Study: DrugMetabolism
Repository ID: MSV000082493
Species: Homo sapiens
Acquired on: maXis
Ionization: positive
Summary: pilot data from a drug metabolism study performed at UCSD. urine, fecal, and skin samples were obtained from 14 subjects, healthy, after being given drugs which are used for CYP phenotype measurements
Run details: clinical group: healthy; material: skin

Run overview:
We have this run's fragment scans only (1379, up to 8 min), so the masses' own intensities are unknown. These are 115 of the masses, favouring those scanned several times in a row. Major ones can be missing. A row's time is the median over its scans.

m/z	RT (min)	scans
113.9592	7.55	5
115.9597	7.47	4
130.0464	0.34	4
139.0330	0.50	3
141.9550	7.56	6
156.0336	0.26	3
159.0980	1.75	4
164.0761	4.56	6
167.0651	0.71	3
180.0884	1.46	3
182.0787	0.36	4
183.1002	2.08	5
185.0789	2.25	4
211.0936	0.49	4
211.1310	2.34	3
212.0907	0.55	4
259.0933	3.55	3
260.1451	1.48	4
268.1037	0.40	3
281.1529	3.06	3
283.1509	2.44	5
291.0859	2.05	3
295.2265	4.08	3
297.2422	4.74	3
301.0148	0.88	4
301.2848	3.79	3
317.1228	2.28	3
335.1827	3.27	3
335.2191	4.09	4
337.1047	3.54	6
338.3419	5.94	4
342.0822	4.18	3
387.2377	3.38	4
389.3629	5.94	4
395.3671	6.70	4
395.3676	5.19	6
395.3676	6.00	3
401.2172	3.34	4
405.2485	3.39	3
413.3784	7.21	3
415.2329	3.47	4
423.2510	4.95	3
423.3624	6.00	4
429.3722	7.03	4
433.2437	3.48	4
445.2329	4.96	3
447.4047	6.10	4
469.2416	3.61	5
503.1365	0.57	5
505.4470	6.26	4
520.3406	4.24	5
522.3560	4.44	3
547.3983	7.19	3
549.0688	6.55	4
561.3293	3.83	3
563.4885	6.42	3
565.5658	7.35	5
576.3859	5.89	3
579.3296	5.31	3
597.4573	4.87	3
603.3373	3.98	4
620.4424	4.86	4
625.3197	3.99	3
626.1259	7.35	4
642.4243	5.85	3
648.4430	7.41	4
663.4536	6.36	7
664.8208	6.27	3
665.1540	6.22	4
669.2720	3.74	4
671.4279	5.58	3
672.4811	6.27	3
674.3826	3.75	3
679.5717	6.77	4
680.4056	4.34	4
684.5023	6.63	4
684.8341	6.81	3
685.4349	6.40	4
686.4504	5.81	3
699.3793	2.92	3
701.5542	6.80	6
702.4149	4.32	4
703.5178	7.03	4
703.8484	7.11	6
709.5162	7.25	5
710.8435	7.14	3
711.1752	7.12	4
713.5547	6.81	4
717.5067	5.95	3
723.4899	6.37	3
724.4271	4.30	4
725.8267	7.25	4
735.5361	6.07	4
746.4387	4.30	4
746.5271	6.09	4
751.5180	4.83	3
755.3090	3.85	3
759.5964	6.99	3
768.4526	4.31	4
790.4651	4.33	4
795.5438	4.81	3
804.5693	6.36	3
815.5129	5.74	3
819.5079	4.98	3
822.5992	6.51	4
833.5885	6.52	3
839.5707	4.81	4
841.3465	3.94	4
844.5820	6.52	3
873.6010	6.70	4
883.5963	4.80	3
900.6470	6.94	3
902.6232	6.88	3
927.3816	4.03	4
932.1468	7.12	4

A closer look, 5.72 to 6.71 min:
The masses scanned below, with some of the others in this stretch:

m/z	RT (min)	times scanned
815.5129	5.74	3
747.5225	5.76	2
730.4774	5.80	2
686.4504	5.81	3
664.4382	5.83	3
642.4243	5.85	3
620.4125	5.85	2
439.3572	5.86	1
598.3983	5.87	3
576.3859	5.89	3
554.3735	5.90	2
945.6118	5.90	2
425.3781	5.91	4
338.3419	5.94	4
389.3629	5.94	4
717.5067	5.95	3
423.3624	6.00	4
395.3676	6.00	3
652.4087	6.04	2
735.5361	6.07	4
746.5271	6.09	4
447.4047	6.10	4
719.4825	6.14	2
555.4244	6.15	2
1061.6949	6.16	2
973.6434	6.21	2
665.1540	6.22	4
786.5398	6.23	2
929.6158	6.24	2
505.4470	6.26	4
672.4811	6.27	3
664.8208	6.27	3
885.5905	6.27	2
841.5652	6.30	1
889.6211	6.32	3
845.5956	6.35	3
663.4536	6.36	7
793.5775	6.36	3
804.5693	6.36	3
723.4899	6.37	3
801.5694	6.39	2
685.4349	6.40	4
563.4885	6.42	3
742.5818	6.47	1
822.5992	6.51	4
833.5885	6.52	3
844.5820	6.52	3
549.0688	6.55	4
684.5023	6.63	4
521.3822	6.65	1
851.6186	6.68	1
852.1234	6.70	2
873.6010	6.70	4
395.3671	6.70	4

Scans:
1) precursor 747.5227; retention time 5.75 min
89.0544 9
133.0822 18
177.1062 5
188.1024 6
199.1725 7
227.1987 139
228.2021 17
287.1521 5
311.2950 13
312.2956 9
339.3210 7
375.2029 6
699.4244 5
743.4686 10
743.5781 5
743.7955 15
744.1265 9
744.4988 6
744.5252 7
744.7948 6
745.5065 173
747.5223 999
Best ion formula, uncertain: C42H77NaO7P+. This ion alone may not settle the call.

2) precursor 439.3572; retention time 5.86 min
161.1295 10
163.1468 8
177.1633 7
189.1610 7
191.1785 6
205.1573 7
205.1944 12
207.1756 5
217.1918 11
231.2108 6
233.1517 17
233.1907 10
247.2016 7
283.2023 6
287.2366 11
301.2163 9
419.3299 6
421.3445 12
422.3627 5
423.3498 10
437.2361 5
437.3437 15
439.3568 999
Best ion formula, uncertain: C30H47O2+. Estimated probability 0.83.
Assigned peaks:
- 163.1468 = C12H19+
- 177.1633 = C13H21+
- 189.1610 = C14H21+
- 191.1785 = C14H23+
- 205.1573 = C14H21O+
- 205.1944 = C15H25+
- 207.1756 = C14H23O+
- 217.1918 = C16H25+
- 231.2108 = C17H27+
- 233.1517 = C15H21O2+
- 233.1907 = C16H25O+
- 283.2023 = C20H27O+
- 287.2366 = C20H31O+
- 301.2163 = C20H29O2+
- 421.3445 = C30H45O+ (loss of H2O)
- 439.3568 = C30H47O2+ (precursor)

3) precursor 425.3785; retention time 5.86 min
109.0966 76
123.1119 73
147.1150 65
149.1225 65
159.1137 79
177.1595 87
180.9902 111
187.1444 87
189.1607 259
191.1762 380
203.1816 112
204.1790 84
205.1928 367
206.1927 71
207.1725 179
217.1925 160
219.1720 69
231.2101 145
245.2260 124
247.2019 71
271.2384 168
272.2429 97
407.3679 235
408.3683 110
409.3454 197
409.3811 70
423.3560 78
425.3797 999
Composition C30H49O+; not identified further.

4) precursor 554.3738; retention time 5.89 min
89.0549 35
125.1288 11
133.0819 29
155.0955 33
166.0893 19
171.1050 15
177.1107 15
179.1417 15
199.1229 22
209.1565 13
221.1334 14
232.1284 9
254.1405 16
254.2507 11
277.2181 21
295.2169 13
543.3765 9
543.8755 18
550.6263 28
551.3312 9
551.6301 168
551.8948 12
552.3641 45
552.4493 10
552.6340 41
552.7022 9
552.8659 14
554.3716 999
Best ion formula, uncertain: C30H52NO8+. The call may need more than this one scan.

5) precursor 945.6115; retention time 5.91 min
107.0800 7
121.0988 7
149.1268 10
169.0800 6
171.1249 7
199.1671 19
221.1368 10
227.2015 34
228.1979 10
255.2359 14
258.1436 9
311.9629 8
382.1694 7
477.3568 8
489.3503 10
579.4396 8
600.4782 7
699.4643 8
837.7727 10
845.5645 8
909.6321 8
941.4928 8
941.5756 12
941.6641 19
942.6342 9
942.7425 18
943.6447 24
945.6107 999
Mass differences fit HCl to 909.6321. Fragments with one fitting formula: 107.0800 C3H11N2O2+. No confident formula. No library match.

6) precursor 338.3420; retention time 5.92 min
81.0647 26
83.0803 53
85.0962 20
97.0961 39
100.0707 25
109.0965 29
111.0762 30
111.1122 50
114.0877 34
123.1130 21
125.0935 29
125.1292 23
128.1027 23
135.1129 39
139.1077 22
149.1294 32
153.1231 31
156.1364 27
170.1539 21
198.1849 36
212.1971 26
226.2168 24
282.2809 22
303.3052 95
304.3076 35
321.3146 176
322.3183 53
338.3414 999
Composition C22H44NO+; not identified further. A better scan would help confirm this.

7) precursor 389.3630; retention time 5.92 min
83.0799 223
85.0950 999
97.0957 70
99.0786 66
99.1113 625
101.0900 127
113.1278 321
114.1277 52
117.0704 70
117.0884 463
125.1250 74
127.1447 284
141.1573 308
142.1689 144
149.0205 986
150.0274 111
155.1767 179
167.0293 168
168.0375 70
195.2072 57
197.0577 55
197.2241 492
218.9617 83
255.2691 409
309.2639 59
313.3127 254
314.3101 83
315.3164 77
Best ion formula, uncertain: C23H49O4+. Much of the strong signal is not assigned to this ion.

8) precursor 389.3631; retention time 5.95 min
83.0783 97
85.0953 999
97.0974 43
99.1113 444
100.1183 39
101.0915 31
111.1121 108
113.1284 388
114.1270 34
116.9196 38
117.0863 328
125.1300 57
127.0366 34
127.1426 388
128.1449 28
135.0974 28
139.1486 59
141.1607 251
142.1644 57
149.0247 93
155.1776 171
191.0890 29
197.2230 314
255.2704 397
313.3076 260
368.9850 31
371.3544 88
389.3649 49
Best ion formula, uncertain: C23H49O4+. Much of the strong signal is not assigned to this ion.

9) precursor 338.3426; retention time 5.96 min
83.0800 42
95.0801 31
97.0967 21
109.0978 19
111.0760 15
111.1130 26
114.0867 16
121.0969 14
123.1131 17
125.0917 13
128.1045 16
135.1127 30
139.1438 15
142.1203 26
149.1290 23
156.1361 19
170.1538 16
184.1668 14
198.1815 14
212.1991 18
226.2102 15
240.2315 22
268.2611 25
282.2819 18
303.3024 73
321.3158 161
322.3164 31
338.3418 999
Tentatively the lipid FA 22:1 amide (C22H43NO, [M+H]+). A better scan would help confirm this. Estimated probability 0.54.
Assigned peaks:
- 142.1203 = C8H16NO+
- 156.1361 = C9H18NO+
- 170.1538 = C10H20NO+
- 184.1668 = C11H22NO+
- 212.1991 = C13H26NO+
- 240.2315 = C15H30NO+ (loss of C7H14)
- 268.2611 = C17H34NO+ (loss of C5H10)
- 303.3024 = C22H39+ (loss of H2O + NH3)
- 321.3158 = C22H41O+ (loss of NH3)
- 338.3418 = C22H44NO+ (precursor)

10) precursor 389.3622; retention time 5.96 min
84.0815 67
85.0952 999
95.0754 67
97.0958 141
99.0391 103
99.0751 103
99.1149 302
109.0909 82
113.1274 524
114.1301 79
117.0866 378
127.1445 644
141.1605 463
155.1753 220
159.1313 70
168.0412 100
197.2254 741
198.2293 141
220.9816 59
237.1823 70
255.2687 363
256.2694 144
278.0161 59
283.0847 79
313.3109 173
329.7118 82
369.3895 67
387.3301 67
Best ion formula, uncertain: C23H49O4+. Much of the strong signal is not assigned to this ion.

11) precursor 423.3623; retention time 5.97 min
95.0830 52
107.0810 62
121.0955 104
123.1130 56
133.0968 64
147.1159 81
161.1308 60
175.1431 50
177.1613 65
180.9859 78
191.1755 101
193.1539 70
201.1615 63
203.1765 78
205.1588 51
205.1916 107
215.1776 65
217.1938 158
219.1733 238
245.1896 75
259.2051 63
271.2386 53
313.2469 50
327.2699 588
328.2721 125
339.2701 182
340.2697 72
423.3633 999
Composition C30H47O+; not identified further. Estimated probability 0.93.
Assigned peaks:
- 147.1159 = C11H15+
- 161.1308 = C12H17+
- 177.1613 = C13H21+
- 201.1615 = C15H21+
- 203.1765 = C15H23+
- 205.1588 = C14H21O+
- 215.1776 = C16H23+
- 217.1938 = C16H25+
- 219.1733 = C15H23O+
- 245.1896 = C17H25O+
- 259.2051 = C18H27O+
- 271.2386 = C20H31+
- 327.2699 = C23H35O+ (loss of C7H12)
- 339.2701 = C24H35O+ (loss of C6H12)
- 423.3633 = C30H47O+ (precursor)

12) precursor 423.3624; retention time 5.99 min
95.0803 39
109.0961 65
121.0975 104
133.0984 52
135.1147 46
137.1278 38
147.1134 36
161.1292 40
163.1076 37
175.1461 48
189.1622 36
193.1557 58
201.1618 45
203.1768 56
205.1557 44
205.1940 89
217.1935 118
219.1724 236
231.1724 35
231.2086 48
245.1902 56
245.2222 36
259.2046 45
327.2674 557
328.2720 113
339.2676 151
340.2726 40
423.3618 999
Ion C30H47O+, likely [M+H]+ of C30H46O; structure open. Estimated probability 0.85.
Assigned peaks:
- 135.1147 = C10H15+
- 175.1461 = C13H19+
- 189.1622 = C14H21+
- 201.1618 = C15H21+
- 203.1768 = C15H23+
- 205.1557 = C14H21O+
- 205.1940 = C15H25+
- 217.1935 = C16H25+
- 219.1724 = C15H23O+
- 231.1724 = C16H23O+
- 231.2086 = C17H27+
- 245.1902 = C17H25O+
- 259.2046 = C18H27O+
- 327.2674 = C23H35O+ (loss of C7H12)
- 339.2676 = C24H35O+ (loss of C6H12)
- 423.3618 = C30H47O+ (precursor)

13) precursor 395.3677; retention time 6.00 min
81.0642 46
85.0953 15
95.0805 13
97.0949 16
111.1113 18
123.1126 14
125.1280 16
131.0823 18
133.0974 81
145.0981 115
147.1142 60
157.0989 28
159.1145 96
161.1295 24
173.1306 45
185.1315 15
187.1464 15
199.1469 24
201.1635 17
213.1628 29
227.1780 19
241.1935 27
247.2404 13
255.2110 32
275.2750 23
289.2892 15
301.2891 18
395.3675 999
Best ion formula, uncertain: C29H47+.

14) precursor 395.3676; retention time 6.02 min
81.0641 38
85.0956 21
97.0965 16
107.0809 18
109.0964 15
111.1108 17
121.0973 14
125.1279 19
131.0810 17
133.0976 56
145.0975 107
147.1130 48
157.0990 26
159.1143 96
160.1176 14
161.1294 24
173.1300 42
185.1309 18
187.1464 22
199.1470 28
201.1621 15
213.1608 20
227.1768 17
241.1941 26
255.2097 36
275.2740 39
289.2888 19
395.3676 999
Best ion formula, uncertain: C29H47+. A better scan would help confirm this.

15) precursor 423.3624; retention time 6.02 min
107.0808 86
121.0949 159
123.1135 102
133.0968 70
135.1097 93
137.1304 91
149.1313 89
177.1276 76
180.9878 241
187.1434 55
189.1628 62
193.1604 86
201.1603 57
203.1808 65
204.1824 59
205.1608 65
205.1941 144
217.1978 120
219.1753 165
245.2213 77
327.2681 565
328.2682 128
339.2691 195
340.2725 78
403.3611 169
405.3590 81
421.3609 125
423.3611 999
Ion C30H47O+, likely [M+H]+ of C30H46O; structure open.

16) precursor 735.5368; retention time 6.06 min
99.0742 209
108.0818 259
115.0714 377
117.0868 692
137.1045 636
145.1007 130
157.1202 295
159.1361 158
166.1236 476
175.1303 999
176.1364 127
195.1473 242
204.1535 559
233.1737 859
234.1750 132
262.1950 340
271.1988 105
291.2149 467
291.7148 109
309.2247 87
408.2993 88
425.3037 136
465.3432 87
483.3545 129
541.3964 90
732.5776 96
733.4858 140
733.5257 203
Fragments with one fitting formula: 166.1236 C10H16NO+, 145.1007 C11H13+, 108.0818 C7H10N+. No confident formula. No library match.

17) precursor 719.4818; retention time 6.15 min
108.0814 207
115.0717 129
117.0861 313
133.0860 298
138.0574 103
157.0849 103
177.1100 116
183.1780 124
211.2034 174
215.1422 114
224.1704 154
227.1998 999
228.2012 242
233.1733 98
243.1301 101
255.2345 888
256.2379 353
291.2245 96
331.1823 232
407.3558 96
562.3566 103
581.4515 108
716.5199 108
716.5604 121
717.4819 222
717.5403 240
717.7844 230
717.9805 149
Fragments with one fitting formula: 108.0814 C7H10N+. No confident formula. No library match.

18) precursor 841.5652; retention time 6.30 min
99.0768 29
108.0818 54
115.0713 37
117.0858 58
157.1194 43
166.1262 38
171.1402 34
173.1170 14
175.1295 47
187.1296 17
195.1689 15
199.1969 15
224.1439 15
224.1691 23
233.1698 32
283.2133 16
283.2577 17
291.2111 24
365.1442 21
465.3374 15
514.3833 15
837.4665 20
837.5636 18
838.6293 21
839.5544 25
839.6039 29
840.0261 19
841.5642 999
Best ion formula, uncertain: C54H73N4O4+. This ion alone may not settle the call.

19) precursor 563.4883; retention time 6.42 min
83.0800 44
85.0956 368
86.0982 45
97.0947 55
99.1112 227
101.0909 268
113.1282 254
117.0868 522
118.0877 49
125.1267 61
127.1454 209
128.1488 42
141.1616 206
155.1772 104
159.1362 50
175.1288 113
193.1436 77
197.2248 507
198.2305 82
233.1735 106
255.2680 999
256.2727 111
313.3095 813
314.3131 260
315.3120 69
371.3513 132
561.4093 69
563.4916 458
Ion C32H67O7+, likely [M+H]+ of C32H66O7; structure open. Estimated probability 0.93. Likely class: Organooxygen compounds.
Assigned peaks:
- 141.1616 = C10H21+
- 155.1772 = C11H23+
- 159.1362 = C9H19O2+
- 193.1436 = C9H21O4+
- 197.2248 = C14H29+
- 233.1735 = C12H25O4+
- 255.2680 = C17H35O+
- 313.3095 = C20H41O2+
- 371.3513 = C23H47O3+
- 563.4916 = C32H67O7+ (precursor)
Ranked candidates for C32H66O7 [M+H]+:
- CCCCCCCCCCCCCCOCC(C)OCC(C)OCC(C)OCC(C)OCC(C)OCC(C)O (in silico), p=0.19
- none of these, p=0.81

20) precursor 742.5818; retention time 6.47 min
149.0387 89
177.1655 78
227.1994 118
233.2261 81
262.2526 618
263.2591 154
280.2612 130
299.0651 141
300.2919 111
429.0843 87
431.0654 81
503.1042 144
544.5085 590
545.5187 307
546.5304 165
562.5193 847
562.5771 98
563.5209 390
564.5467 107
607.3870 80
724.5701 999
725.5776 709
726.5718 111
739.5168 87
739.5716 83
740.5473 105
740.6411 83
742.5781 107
Ion C42H80NO9+, likely [M+H]+ of C42H79NO9; structure open. Estimated probability 0.94. Likely class: Sphingolipids.
Assigned peaks:
- 227.1994 = C14H27O2+
- 233.2261 = C17H29+
- 262.2526 = C18H32N+
- 280.2612 = C18H34NO+
- 544.5085 = C36H66NO2+
- 562.5193 = C36H68NO3+
- 564.5467 = C40H70N+
- 724.5701 = C42H78NO8+ (loss of H2O)
- 742.5781 = C42H80NO9+ (precursor)

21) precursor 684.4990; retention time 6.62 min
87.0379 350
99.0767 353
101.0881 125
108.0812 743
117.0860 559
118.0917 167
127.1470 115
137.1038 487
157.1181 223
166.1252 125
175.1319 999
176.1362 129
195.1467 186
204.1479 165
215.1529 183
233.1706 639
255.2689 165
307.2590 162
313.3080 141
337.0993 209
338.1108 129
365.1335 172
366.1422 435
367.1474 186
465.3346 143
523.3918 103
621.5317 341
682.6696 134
Fragments with one fitting formula: 127.1470 C9H19+, 108.0812 C7H10N+. No confident formula. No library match.

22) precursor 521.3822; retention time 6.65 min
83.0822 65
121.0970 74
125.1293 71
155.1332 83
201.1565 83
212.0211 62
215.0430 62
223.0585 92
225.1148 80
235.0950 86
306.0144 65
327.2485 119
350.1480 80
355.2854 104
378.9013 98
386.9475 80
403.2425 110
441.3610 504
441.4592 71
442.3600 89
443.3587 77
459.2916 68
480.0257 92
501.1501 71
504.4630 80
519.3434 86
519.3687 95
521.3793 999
Best ion formula, uncertain: C29H54NaO6+. A better scan would help confirm this.

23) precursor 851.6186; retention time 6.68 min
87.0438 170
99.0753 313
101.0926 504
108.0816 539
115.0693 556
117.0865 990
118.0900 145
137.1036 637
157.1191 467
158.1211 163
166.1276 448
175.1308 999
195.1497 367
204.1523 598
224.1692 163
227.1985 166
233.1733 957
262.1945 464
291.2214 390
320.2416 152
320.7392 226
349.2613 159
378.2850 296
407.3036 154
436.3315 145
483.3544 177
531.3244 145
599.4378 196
Fragments with one fitting formula: 108.0816 C7H10N+, 87.0438 C4H7O2+. No confident formula. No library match.

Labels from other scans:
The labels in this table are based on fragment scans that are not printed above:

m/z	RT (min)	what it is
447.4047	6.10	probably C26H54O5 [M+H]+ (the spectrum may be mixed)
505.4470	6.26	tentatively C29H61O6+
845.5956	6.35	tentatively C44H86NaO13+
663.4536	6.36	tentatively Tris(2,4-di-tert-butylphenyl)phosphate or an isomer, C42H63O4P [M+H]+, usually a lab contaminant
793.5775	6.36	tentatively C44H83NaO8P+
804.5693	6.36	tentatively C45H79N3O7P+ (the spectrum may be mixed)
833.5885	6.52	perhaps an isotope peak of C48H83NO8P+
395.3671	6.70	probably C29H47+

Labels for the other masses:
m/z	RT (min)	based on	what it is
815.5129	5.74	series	likely a PEG-type polymer or detergent, one of a series with steps of C2H4O
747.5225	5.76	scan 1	tentatively C42H77NaO7P+
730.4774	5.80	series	likely a PEG-type polymer or detergent, one of a series with steps of C2H4O
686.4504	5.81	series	likely a PEG-type polymer or detergent, one of a series with steps of C2H4O
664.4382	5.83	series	likely a PEG-type polymer or detergent, one of a series with steps of C2H4O
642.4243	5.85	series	likely a PEG-type polymer or detergent, one of a series with steps of C2H4O
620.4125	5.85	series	likely a PEG-type polymer or detergent, one of a series with steps of C2H4O
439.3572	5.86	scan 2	tentatively C30H47O2+
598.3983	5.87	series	likely a PEG-type polymer or detergent, one of a series with steps of C2H4O
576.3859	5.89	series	likely a PEG-type polymer or detergent, one of a series with steps of C2H4O
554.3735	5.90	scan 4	tentatively C30H52NO8+, in a PEG-type series, so probably a contaminant
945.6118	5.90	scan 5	no label
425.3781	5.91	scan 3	probably C30H49O+
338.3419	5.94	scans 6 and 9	tentatively FA 22:1 amide, C22H43NO [M+H]+, usually a lab contaminant
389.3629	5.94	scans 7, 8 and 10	tentatively C23H49O4+ (the spectrum may be mixed)
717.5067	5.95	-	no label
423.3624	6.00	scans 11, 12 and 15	probably C30H46O [M+H]+
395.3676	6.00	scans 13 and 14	tentatively C29H47+
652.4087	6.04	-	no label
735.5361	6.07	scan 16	no label
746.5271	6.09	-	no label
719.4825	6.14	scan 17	no label
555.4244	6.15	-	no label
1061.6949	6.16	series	likely a PEG-type polymer or detergent, one of a series with steps of C2H4O
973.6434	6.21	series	likely a PEG-type polymer or detergent, one of a series with steps of C2H4O
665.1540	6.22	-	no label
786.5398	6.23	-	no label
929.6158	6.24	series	likely a PEG-type polymer or detergent, one of a series with steps of C2H4O
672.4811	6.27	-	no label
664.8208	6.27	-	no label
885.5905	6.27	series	likely a PEG-type polymer or detergent, one of a series with steps of C2H4O
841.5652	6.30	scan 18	tentatively C54H73N4O4+
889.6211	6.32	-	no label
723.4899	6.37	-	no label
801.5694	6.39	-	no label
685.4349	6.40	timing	probably [M+Na]+ of the molecule that gives 663.4536 (tentatively Tris(2,4-di-tert-butylphenyl)phosphate or an isomer), usually a lab contaminant
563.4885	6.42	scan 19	probably C32H66O7 [M+H]+
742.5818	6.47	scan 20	probably C42H79NO9 [M+H]+
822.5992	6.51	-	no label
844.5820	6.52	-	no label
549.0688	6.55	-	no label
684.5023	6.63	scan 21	no label
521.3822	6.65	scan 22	tentatively C29H54NaO6+
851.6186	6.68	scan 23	no label
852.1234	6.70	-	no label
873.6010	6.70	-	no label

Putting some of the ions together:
- At 6.36 min, 2 masses probably come from one molecule, tentatively Tris(2,4-di-tert-butylphenyl)phosphate or an isomer (C42H63O4P), usually a lab contaminant: 663.4536 [M+H]+ and 685.4349 [M+Na]+.